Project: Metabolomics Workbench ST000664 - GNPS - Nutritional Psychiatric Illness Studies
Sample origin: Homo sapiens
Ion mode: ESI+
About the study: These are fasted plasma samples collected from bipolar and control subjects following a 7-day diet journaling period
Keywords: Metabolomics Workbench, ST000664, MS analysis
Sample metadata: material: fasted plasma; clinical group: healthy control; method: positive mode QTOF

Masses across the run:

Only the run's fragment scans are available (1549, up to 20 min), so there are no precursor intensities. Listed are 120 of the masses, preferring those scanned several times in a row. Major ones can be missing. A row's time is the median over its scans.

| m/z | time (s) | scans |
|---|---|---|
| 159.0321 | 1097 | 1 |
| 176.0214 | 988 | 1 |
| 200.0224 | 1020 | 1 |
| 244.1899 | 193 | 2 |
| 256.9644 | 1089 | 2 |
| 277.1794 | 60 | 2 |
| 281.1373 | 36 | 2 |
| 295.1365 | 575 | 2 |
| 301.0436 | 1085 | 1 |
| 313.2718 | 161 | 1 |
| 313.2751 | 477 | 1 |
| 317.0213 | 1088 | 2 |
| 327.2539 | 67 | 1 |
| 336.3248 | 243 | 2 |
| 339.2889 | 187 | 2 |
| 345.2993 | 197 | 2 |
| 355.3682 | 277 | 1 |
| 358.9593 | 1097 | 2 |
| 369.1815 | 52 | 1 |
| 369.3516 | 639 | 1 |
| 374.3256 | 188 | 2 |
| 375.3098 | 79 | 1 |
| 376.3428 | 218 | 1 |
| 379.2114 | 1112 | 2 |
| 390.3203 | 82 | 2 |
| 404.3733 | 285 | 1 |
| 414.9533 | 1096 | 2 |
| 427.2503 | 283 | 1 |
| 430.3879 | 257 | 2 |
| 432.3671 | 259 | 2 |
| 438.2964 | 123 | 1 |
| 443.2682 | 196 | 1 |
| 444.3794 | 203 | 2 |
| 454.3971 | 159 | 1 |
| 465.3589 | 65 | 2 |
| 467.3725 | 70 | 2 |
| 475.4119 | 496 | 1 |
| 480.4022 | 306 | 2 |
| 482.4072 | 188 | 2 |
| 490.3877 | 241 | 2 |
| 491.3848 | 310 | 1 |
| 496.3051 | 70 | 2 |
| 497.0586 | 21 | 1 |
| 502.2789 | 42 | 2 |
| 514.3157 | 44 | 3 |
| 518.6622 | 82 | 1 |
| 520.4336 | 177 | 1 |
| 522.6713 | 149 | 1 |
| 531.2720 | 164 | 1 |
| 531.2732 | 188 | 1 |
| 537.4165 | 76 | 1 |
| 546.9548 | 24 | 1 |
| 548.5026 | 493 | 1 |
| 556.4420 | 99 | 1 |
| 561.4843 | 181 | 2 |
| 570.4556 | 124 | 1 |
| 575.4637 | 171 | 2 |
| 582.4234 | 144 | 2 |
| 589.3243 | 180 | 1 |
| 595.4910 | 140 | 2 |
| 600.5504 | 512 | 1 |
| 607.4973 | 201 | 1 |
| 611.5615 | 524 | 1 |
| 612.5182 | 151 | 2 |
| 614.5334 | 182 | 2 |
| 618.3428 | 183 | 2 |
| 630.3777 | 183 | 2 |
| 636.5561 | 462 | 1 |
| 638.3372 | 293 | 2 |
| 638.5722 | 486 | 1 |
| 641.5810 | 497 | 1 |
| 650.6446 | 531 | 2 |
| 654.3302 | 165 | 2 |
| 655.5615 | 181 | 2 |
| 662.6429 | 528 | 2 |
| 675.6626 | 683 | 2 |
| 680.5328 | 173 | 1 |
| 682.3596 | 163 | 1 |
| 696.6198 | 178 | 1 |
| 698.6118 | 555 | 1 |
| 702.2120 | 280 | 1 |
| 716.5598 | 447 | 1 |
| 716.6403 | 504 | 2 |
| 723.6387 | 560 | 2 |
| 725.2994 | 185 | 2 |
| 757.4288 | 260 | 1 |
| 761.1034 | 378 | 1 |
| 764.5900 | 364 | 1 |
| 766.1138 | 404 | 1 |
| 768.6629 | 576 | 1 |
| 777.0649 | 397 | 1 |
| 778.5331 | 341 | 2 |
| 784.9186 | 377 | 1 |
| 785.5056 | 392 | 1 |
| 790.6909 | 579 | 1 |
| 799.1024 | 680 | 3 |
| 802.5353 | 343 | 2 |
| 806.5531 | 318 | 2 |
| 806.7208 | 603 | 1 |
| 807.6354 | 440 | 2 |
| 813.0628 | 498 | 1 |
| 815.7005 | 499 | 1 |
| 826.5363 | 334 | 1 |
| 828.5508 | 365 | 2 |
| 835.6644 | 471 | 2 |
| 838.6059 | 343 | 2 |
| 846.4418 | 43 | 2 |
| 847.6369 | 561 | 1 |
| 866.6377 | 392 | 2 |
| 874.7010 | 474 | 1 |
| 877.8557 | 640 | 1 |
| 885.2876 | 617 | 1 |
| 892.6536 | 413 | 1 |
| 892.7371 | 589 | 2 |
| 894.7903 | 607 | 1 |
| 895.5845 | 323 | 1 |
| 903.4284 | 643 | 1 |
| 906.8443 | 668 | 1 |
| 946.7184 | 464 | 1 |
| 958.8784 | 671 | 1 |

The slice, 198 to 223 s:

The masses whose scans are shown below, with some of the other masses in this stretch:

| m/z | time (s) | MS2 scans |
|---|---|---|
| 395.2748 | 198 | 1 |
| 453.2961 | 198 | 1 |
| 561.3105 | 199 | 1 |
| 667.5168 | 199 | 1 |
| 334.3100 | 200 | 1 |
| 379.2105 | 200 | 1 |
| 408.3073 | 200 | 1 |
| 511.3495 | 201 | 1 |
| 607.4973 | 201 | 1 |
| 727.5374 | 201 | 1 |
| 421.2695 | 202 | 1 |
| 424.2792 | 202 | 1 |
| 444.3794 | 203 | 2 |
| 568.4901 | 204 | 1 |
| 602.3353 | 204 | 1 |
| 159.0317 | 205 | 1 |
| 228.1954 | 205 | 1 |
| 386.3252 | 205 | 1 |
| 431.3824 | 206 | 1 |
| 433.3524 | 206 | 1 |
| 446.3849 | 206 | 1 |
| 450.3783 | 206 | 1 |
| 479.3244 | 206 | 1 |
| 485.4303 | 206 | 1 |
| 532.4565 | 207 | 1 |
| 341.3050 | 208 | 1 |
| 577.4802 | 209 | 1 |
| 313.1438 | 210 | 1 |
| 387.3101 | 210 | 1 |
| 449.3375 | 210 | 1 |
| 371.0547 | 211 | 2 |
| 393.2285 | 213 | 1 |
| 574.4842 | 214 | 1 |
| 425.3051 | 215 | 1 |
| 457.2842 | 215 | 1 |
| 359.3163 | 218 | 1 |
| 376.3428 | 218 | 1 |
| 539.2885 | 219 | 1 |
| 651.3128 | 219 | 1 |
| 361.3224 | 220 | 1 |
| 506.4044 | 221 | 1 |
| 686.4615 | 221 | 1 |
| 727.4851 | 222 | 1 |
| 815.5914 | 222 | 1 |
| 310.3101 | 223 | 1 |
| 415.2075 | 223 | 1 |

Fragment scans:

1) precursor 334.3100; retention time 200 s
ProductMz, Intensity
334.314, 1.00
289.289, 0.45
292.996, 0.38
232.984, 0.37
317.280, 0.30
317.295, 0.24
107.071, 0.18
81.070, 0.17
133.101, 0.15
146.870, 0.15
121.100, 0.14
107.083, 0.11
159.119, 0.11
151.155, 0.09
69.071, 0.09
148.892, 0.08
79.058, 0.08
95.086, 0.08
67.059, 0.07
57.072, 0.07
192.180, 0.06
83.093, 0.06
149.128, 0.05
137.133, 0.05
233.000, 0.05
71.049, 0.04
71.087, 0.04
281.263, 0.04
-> Precursor loses CH3NO to 289.289. The ion is C22H40NO+.

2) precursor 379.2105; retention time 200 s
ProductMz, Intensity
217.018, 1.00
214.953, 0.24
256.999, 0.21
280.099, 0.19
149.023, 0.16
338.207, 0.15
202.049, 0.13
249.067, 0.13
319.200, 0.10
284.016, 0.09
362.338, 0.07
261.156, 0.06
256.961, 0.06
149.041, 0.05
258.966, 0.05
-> Ion formula probably C21H31O6+. A better scan would help confirm this. Much of the strong signal is not assigned to this ion.

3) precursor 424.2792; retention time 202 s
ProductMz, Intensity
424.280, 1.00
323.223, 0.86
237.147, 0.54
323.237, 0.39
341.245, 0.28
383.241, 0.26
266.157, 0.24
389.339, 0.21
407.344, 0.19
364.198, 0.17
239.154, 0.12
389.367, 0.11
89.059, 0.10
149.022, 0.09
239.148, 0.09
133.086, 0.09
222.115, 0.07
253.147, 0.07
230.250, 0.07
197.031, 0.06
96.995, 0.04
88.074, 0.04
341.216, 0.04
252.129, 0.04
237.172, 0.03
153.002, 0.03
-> Low-mass fragments fit 89.059 C4H9O2+. Tentative formulas, best first: C22H38N3O5+, score 0.11.

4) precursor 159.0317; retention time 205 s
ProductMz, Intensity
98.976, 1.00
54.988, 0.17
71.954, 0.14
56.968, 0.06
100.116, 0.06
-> Likely inorganic or metal-containing ion. Estimated probability 0.80.

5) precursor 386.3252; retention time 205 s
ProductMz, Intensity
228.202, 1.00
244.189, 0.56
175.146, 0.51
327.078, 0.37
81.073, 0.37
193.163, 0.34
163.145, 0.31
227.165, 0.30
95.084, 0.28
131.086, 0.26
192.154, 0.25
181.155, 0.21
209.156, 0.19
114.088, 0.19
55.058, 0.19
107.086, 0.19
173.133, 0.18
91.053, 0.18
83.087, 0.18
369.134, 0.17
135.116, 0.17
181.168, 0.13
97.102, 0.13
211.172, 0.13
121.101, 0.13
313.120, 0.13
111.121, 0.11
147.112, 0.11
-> Ion formula probably C22H44NO4+. Another ion of the same compound would help confirm this. Much of the strong signal is not assigned to this ion.

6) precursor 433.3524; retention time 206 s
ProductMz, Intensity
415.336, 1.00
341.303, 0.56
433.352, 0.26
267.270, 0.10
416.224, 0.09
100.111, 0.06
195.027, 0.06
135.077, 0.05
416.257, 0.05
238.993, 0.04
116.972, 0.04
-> The ion is C24H49O6+. Another ion of the same compound would help confirm this.

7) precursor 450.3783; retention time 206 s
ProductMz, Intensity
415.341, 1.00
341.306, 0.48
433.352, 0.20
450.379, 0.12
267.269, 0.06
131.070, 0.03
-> Precursor loses NH3 to 433.352, H2O + NH3 to 415.341. Tentatively 3-(2,3-Dihydroxypropoxy)-2-hydroxypropyl stearate, CCCCCCCCCCCCCCCCCC(=O)OCC(O)COCC(O)CO or a related isomer (C24H48O6, [M+NH4]+). Estimated probability 0.65.

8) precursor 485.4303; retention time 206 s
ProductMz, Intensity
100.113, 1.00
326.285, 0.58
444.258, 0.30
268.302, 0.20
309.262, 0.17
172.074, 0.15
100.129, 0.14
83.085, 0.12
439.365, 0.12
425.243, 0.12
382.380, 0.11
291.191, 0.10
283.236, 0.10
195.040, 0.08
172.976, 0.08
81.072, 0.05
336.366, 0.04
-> Low-mass fragments fit 100.113 C6H14N+, 83.085 C6H11+.

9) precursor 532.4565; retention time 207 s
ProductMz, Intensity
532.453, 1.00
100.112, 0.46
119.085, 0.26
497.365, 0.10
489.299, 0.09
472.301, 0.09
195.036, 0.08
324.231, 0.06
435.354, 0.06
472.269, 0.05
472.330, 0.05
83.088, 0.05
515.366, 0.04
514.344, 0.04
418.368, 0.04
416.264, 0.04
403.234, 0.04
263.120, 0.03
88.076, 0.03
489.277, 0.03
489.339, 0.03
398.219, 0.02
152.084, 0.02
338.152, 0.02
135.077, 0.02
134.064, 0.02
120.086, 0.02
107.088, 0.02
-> Low-mass fragments fit 100.112 C6H14N+, 88.076 C4H10NO+.

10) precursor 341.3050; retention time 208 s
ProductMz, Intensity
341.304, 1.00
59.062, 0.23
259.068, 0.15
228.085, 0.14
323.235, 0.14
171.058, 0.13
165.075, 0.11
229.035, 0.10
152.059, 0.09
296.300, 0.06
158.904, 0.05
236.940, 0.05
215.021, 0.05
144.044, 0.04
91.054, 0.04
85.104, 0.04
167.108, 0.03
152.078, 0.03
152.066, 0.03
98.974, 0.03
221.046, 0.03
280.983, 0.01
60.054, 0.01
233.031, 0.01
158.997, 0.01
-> Low-mass fragments fit 91.054 C7H7+, 59.062 C2H7N2+.

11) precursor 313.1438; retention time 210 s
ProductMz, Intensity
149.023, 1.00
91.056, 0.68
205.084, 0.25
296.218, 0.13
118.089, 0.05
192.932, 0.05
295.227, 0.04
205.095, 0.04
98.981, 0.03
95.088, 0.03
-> The ion is C19H21O4+. A better scan would help confirm this.

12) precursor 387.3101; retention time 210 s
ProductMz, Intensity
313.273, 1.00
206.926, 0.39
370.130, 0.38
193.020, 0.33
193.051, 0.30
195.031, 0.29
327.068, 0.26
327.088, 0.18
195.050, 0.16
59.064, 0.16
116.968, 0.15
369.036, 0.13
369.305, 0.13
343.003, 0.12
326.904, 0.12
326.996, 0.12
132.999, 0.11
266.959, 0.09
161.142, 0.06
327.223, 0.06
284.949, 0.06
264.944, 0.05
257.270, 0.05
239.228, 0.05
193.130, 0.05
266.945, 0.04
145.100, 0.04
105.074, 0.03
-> Ion formula probably C22H43O5+.

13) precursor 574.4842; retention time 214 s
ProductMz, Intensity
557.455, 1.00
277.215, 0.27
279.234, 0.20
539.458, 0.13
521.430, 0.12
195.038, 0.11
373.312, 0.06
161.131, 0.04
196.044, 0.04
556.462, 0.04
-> The ion is C36H64NO4+. A better scan would help confirm this. Estimated probability 0.97.

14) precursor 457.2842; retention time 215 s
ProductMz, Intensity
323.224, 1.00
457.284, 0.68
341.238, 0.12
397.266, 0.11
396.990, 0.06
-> Precursor loses C2H4O2 to 397.266. Tentative formulas, best first: C30H37N2O2+, score 0.29.

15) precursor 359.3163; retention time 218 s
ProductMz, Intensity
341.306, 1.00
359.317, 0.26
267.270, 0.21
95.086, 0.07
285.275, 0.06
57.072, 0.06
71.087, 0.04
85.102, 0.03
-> Level 3: C21H42O4 | [M+H]+ | MG 18:0 or isomer. The spectrum gives chain length, not branching or attachment site. (monoacylglycerol)

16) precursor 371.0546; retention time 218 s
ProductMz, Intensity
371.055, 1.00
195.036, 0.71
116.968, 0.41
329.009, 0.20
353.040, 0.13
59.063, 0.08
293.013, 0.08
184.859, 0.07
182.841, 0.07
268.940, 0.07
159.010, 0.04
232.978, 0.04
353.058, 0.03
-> Likely metal adduct ion. A better scan would help confirm this. Estimated probability 0.75.

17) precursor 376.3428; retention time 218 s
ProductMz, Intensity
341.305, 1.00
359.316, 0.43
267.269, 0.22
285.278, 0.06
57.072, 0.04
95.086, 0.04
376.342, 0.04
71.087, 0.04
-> Appears at about the same time as scan 15, and together they fit one molecule, C21H42O4, as [M+H]+ there and [M+NH4]+ here. So this ion is probably C21H46NO4+.

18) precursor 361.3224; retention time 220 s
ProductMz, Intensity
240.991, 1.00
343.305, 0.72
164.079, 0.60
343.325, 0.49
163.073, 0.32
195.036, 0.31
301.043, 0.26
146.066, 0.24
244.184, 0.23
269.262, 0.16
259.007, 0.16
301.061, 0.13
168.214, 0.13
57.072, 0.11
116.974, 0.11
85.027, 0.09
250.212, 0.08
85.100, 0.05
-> Ion formula probably C21H43O4+. The selected precursor is its M+2 isotope peak.

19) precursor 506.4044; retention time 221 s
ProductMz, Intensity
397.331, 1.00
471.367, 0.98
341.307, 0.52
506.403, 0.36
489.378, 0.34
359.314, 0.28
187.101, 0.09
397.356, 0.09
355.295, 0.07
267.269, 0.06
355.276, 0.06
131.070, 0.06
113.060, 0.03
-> Likely formula C27H52O7 ([M+NH4]+, ion C27H56NO7+). Estimated probability 1.00. Class: Glycerolipids.

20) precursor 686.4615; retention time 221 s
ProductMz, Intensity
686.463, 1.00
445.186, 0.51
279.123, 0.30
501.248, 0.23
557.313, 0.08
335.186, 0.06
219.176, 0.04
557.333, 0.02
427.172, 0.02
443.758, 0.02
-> Likely formula C40H60O8 ([M+NH4]+, ion C40H64NO8+). Estimated probability 0.76.
Structure candidates for C40H60O8 [M+NH4]+, most likely first:
  CC(C)(C)c1cc(CCC(=O)OCC2(COC(=O)CCc3cc(C(C)(C)C)c(O)c(C(C)(C)C)c3)COCOC2)cc(C(C)(C)C)c1O (in silico) (0.17)
  something else (0.83)

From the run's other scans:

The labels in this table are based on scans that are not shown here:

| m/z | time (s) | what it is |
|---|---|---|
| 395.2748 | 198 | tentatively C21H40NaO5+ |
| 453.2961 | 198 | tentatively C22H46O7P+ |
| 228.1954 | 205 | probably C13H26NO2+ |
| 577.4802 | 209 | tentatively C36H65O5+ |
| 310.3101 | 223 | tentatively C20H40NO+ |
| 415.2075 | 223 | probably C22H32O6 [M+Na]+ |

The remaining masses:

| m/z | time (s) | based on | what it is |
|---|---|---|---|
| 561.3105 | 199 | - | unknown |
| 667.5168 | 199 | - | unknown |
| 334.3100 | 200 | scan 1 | probably C22H40NO+ |
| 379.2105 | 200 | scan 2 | tentatively C21H31O6+ (the spectrum may be mixed) |
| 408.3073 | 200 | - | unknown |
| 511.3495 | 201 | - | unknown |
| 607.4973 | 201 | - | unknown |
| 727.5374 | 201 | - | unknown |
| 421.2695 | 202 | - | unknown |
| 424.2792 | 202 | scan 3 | unknown |
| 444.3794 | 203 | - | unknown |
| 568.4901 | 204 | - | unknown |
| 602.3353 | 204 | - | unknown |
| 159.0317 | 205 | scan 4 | probably an inorganic or metal-containing ion |
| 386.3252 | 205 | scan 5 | tentatively C22H44NO4+ (the spectrum may be mixed) |
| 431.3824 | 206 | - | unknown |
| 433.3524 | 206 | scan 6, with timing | probably [M+H]+ of the molecule that gives 450.3783 (C24H48O6), usually a lab contaminant |
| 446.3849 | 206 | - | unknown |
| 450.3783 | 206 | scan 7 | tentatively 3-(2,3-Dihydroxypropoxy)-2-hydroxypropyl stearate or an isomer, C24H48O6 [M+NH4]+, usually a lab contaminant |
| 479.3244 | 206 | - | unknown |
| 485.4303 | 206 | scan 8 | unknown |
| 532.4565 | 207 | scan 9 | unknown |
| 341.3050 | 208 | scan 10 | unknown |
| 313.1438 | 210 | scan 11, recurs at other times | probably C19H21O4+ (perhaps background, or a peak's tail) |
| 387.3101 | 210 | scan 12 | tentatively C22H43O5+ |
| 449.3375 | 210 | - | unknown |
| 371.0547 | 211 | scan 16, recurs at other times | probably a metal adduct ion (perhaps background, or a peak's tail) |
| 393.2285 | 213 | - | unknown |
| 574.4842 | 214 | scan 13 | probably C36H64NO4+ |
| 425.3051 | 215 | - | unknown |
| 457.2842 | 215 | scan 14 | unknown |
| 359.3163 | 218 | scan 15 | tentatively MG 18:0 or an isomer, C21H42O4 [M+H]+ |
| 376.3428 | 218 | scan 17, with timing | probably [M+NH4]+ of the molecule that gives 359.3163 (tentatively MG 18:0 or an isomer) |
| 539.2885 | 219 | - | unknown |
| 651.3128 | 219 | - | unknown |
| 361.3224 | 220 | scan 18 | perhaps an isotope peak of C21H43O4+ |
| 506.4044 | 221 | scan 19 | probably C27H52O7 [M+NH4]+ |
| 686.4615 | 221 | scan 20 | probably C40H60O8 [M+NH4]+ |
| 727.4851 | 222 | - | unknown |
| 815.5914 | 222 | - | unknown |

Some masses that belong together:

- At 206 s, 2 masses probably come from one molecule, tentatively 3-(2,3-Dihydroxypropoxy)-2-hydroxypropyl stearate or an isomer (C24H48O6), usually a lab contaminant: 450.3783 [M+NH4]+ and 433.3524 [M+H]+.
- At 218 s, 2 masses probably come from one molecule, tentatively MG 18:0 or an isomer (C21H42O4): 359.3163 [M+H]+ and 376.3428 [M+NH4]+.